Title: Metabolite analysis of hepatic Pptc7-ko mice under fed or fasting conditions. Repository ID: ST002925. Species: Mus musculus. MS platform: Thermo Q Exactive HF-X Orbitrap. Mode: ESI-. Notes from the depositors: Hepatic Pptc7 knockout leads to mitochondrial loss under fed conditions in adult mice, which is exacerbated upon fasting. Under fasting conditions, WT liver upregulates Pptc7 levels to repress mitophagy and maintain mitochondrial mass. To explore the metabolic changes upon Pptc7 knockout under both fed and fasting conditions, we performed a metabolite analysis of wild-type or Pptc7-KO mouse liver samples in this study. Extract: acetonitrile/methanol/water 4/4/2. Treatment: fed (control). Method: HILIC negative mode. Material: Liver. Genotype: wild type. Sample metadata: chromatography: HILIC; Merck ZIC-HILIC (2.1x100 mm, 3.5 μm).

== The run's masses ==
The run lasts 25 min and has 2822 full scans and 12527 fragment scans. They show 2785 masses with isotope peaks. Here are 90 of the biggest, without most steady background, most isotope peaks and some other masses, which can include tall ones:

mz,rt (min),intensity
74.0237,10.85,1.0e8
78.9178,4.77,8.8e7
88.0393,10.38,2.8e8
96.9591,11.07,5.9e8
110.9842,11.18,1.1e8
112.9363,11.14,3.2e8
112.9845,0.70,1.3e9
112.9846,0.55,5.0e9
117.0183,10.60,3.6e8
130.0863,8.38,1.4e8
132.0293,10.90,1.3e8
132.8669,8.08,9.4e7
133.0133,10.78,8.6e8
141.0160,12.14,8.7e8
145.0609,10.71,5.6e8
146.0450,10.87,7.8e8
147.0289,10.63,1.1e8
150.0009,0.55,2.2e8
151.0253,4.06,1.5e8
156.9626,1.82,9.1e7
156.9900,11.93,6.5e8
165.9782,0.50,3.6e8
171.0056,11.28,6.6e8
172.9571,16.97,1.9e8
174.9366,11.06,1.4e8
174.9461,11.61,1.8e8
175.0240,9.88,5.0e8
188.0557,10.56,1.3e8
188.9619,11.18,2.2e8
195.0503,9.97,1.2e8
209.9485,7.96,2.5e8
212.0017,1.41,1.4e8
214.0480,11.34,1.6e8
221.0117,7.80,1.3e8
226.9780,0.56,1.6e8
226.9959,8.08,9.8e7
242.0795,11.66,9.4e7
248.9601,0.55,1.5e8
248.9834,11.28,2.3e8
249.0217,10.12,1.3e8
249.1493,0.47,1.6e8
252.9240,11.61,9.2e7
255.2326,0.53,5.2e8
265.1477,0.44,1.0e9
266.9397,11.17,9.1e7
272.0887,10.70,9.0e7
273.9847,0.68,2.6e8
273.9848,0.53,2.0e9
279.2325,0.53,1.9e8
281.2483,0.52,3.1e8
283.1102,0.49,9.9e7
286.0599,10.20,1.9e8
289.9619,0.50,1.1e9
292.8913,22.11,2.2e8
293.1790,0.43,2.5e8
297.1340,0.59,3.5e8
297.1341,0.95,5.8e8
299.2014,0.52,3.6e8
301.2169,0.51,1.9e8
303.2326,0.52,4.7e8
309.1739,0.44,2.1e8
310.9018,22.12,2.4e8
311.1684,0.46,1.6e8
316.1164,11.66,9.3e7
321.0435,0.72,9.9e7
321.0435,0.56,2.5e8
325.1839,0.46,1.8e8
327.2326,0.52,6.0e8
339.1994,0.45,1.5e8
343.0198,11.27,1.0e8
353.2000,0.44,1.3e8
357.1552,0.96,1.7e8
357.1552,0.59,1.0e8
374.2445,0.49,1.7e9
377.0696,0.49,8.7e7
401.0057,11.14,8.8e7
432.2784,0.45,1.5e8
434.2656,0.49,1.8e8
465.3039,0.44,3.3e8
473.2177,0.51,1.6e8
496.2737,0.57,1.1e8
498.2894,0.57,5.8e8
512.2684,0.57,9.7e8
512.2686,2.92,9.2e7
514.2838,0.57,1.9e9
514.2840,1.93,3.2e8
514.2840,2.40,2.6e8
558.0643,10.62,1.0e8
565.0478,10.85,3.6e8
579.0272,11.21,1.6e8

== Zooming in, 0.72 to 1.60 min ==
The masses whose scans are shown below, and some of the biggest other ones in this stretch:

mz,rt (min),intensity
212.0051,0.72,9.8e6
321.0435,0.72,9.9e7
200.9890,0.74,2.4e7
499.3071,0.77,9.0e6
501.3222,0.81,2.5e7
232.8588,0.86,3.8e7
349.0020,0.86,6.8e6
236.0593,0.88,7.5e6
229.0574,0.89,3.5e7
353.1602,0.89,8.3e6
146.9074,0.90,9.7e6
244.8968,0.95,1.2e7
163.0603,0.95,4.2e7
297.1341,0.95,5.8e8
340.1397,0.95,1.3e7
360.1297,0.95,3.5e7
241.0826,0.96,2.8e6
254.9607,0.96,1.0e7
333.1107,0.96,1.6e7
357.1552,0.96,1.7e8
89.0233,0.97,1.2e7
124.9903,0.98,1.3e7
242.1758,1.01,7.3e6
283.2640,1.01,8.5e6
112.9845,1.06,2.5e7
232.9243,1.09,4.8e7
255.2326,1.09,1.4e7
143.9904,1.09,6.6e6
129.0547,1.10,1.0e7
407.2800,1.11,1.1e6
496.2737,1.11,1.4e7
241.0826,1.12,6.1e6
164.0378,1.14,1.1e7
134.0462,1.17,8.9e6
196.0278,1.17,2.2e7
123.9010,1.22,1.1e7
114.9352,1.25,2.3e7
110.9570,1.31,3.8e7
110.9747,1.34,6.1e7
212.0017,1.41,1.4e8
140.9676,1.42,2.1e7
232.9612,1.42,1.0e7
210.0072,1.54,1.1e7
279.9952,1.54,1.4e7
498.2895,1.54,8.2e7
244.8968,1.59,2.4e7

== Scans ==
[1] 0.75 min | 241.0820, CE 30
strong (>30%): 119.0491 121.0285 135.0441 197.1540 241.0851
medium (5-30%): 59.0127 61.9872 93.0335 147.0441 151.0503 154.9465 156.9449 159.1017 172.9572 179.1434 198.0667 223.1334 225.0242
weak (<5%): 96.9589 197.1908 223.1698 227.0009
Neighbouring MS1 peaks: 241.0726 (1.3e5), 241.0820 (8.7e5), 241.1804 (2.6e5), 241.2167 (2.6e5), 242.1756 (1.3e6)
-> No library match. Formula candidates: C10H13N2O5- 0.71. Top candidate: [M-H]- of C10H14N2O5. If C10H13N2O5-: assigned ions: 151.0503 C7H7N2O2-, 147.0441 C9H7O2-, 135.0441 C8H7O2-, 121.0285 C7H5O2-, 119.0491 C8H7O-, 93.0335 C6H5O-, 59.0127 C2H3O2-. The spectrum may be mixed.

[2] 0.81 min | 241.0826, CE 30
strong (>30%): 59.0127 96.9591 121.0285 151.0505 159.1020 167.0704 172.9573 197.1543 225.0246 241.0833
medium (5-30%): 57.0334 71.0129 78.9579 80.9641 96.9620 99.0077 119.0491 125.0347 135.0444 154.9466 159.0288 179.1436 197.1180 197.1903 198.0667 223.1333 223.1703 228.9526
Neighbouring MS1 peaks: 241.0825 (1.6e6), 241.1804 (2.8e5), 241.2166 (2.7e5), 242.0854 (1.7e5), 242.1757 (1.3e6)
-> Tentative composition C10H13N2O5-.

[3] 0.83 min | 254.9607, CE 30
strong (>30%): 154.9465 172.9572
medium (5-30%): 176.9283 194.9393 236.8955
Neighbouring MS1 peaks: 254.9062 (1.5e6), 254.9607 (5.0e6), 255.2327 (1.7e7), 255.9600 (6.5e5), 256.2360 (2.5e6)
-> Reads as inorganic or metal-containing ion. The spectrum may be mixed.

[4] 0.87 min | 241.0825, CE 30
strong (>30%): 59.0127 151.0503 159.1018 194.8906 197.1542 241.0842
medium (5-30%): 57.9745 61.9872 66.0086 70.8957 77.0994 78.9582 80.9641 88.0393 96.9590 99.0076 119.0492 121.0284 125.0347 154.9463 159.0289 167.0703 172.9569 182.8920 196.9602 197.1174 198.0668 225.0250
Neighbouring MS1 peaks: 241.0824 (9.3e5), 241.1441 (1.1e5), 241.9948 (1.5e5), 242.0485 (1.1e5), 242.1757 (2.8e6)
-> Composition C10H13N2O5-; not identified further.

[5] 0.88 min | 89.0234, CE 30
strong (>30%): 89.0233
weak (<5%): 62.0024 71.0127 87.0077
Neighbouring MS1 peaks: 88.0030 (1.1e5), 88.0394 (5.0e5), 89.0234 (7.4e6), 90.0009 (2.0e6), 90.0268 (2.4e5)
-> Likely formula C3H6O3 ([M-H]-, ion C3H5O3-).

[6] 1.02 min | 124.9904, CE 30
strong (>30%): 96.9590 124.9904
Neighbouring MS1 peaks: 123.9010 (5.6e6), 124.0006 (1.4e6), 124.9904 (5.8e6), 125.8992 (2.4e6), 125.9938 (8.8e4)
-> Likely formula C2H6O4S ([M-H]-, ion C2H5O4S-).
Possible structures for C2H6O4S [M-H]- (probability): Isethionic acid, O=S(=O)(O)CCO: 48%; Ethyl sulfate, CCOS(=O)(=O)O: 18%; not listed: 34%
Peaks: 96.9590: HO4S- (loss of C2H4); 124.9904: precursor

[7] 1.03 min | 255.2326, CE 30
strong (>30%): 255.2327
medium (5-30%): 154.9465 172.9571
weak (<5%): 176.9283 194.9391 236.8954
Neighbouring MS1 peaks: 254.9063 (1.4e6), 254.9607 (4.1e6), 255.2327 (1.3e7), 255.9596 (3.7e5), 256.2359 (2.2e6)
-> Likely formula C16H32O2 ([M-H]-, ion C16H31O2-).

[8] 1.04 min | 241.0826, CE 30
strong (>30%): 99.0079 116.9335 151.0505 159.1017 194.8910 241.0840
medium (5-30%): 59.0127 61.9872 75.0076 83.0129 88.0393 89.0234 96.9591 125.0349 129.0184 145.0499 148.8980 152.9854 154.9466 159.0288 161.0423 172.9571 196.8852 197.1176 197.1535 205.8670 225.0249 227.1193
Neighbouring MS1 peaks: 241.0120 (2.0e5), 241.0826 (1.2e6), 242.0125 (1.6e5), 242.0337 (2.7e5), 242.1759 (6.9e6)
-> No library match. Formula: undetermined.

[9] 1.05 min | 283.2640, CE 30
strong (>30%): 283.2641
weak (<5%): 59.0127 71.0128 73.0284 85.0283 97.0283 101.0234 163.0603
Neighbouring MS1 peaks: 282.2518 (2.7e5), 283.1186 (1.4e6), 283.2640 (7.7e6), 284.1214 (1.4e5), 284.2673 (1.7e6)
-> Likely formula C18H36O2 ([M-H]-, ion C18H35O2-).

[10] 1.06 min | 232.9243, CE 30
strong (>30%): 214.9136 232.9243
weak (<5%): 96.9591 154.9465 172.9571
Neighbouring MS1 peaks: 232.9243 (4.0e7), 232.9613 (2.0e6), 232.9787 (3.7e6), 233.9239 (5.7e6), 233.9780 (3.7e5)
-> Reads as inorganic or metal-containing ion.

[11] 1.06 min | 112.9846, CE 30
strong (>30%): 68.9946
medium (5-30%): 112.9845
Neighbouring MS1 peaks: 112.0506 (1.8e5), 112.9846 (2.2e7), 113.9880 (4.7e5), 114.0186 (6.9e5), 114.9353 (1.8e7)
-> Likely Trifluoroacetic acid, O=C(O)C(F)(F)F (C2HF3O2, [M-H]-). Likely class: Carboxylic acids and derivatives. A better scan would help confirm this.
Possible structures for C2HF3O2 [M-H]- (probability): Trifluoroacetic acid, O=C(O)C(F)(F)F: 78%; not listed: 22%
Peaks: 68.9946: CF3- (loss of CO2); 112.9845: precursor

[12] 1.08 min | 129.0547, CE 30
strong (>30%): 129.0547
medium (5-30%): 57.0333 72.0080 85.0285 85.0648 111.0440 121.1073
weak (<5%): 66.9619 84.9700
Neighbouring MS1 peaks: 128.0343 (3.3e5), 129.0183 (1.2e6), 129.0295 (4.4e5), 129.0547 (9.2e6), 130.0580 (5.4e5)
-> Tentative composition C6H9O3-. A better scan would help confirm this.
Peaks: 57.0333: C3H5O- (loss of C3H4O2); 85.0285: C4H5O2- (loss of C2H4O); 85.0648: C5H9O- (loss of CO2); 111.0440: C6H7O2- (loss of H2O); 129.0547: precursor

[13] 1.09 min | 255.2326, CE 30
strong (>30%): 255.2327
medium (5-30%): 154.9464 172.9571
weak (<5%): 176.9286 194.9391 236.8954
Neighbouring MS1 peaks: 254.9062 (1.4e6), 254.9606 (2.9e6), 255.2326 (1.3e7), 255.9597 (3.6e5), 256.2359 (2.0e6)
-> Likely formula C16H32O2 ([M-H]-, ion C16H31O2-).

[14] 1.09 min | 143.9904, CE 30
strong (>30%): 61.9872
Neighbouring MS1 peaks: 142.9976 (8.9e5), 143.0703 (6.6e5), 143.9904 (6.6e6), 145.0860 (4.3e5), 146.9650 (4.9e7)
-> Likely salt cluster ion: C2H3NO5Na-. A better scan would help confirm this.

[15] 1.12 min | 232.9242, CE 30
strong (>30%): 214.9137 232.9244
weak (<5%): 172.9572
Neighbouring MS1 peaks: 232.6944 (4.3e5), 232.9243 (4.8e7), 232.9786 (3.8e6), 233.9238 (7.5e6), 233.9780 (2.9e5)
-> Reads as inorganic or metal-containing ion.

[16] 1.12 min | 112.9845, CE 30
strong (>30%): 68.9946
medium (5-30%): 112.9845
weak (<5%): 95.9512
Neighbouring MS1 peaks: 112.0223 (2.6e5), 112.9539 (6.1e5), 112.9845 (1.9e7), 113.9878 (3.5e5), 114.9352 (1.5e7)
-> Likely Trifluoroacetic acid, O=C(O)C(F)(F)F (C2HF3O2, [M-H]-). Likely class: Carboxylic acids and derivatives. A better scan would help confirm this.
Possible structures for C2HF3O2 [M-H]- (probability): Trifluoroacetic acid, O=C(O)C(F)(F)F: 78%; not listed: 22%
Peaks: 68.9946: CF3- (loss of CO2); 112.9845: precursor

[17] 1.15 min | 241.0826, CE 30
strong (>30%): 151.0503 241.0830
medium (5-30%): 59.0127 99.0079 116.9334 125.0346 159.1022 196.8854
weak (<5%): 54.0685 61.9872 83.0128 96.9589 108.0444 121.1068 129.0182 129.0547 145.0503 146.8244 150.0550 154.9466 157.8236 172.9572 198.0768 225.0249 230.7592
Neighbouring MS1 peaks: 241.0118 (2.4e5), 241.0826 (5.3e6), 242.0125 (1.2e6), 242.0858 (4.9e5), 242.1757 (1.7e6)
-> Likely Thymidine, Cc1cn(C2CC(O)C(CO)O2)c(=O)[nH]c1=O (C10H14N2O5, [M-H]-).
Possible structures for C10H14N2O5 [M-H]- (probability): Thymidine, Cc1cn(C2CC(O)C(CO)O2)c(=O)[nH]c1=O: 70%; CC=C1C(=O)NC(=O)N1C1CC(O)C(CO)O1: 7%; not listed: 23%
Peaks: 59.0127: C2H3O2-; 83.0128: C4H3O2-; 99.0079: C4H3O3-; 108.0444: C6H6NO-; 125.0346: C5H5N2O2- (*n1cc(C)c(=O)[nH]c1=O); 129.0182: C5H5O4-; 129.0547: C6H9O3-; 145.0503: C6H9O4- (loss of C4H4N2O); 150.0550: C8H8NO2- (loss of C2H5NO3); 151.0503: C7H7N2O2- (loss of C3H6O3); 198.0768: C9H12NO4- (loss of HNCO); 241.0830: precursor

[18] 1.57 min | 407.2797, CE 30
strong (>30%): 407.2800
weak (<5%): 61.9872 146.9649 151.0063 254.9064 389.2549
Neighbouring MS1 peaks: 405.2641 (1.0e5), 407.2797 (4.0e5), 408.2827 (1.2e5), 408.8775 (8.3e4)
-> Tentative composition C24H39O5-.

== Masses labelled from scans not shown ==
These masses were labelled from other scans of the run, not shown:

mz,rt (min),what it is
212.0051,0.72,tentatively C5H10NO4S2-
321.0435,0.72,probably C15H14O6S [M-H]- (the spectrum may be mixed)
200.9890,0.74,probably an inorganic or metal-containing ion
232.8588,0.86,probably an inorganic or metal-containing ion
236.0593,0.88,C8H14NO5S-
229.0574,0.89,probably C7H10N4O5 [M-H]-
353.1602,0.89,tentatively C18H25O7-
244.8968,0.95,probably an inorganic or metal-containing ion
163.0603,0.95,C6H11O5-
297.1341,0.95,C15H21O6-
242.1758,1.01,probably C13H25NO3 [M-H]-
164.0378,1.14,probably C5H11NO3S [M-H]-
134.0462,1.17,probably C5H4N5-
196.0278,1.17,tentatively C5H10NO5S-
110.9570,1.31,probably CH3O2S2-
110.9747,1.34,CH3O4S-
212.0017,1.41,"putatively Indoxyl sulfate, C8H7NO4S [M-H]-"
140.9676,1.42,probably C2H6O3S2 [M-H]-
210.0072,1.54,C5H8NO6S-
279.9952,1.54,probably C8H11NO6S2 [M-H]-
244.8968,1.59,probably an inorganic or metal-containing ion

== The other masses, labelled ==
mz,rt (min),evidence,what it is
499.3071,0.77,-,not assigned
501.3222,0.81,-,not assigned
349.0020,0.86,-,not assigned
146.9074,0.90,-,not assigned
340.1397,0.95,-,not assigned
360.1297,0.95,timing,probably [M+NO3]- of the molecule that gives 297.1341 (C15H22O6)
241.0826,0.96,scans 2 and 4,tentatively C10H13N2O5-
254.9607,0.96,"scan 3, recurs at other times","probably an inorganic or metal-containing ion (perhaps background, or a peak's tail)"
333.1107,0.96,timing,probably [M+Cl]- of the molecule that gives 297.1341 (C15H22O6)
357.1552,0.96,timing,probably [M+CH3COO]- of the molecule that gives 297.1341 (C15H22O6)
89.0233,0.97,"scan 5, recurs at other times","probably C3H6O3 [M-H]- (perhaps background, or a peak's tail)"
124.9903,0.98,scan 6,probably C2H6O4S [M-H]-
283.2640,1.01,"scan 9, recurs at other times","probably C18H36O2 [M-H]- (perhaps background, or a peak's tail)"
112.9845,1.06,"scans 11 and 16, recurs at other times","likely Trifluoroacetic acid, C2HF3O2 [M-H]-, usually a lab contaminant (perhaps background, or a peak's tail)"
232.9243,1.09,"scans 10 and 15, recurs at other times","probably an inorganic or metal-containing ion (perhaps background, or a peak's tail)"
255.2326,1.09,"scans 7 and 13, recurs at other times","probably C16H32O2 [M-H]- (perhaps background, or a peak's tail)"
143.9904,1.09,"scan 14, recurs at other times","probably a salt cluster ion (perhaps background, or a peak's tail)"
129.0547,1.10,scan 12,tentatively C6H9O3-
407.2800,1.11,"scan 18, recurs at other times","tentatively C24H39O5- (perhaps background, or a peak's tail)"
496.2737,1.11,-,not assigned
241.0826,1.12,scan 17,"likely Thymidine, C10H14N2O5 [M-H]-"
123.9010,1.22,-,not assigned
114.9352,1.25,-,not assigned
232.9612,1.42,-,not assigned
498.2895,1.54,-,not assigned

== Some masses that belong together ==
- At 0.95 min, 4 masses probably come from one molecule, C15H22O6: 297.1341 [M-H]-, 357.1552 [M+CH3COO]-, 333.1107 [M+Cl]- and 360.1297 [M+NO3]-.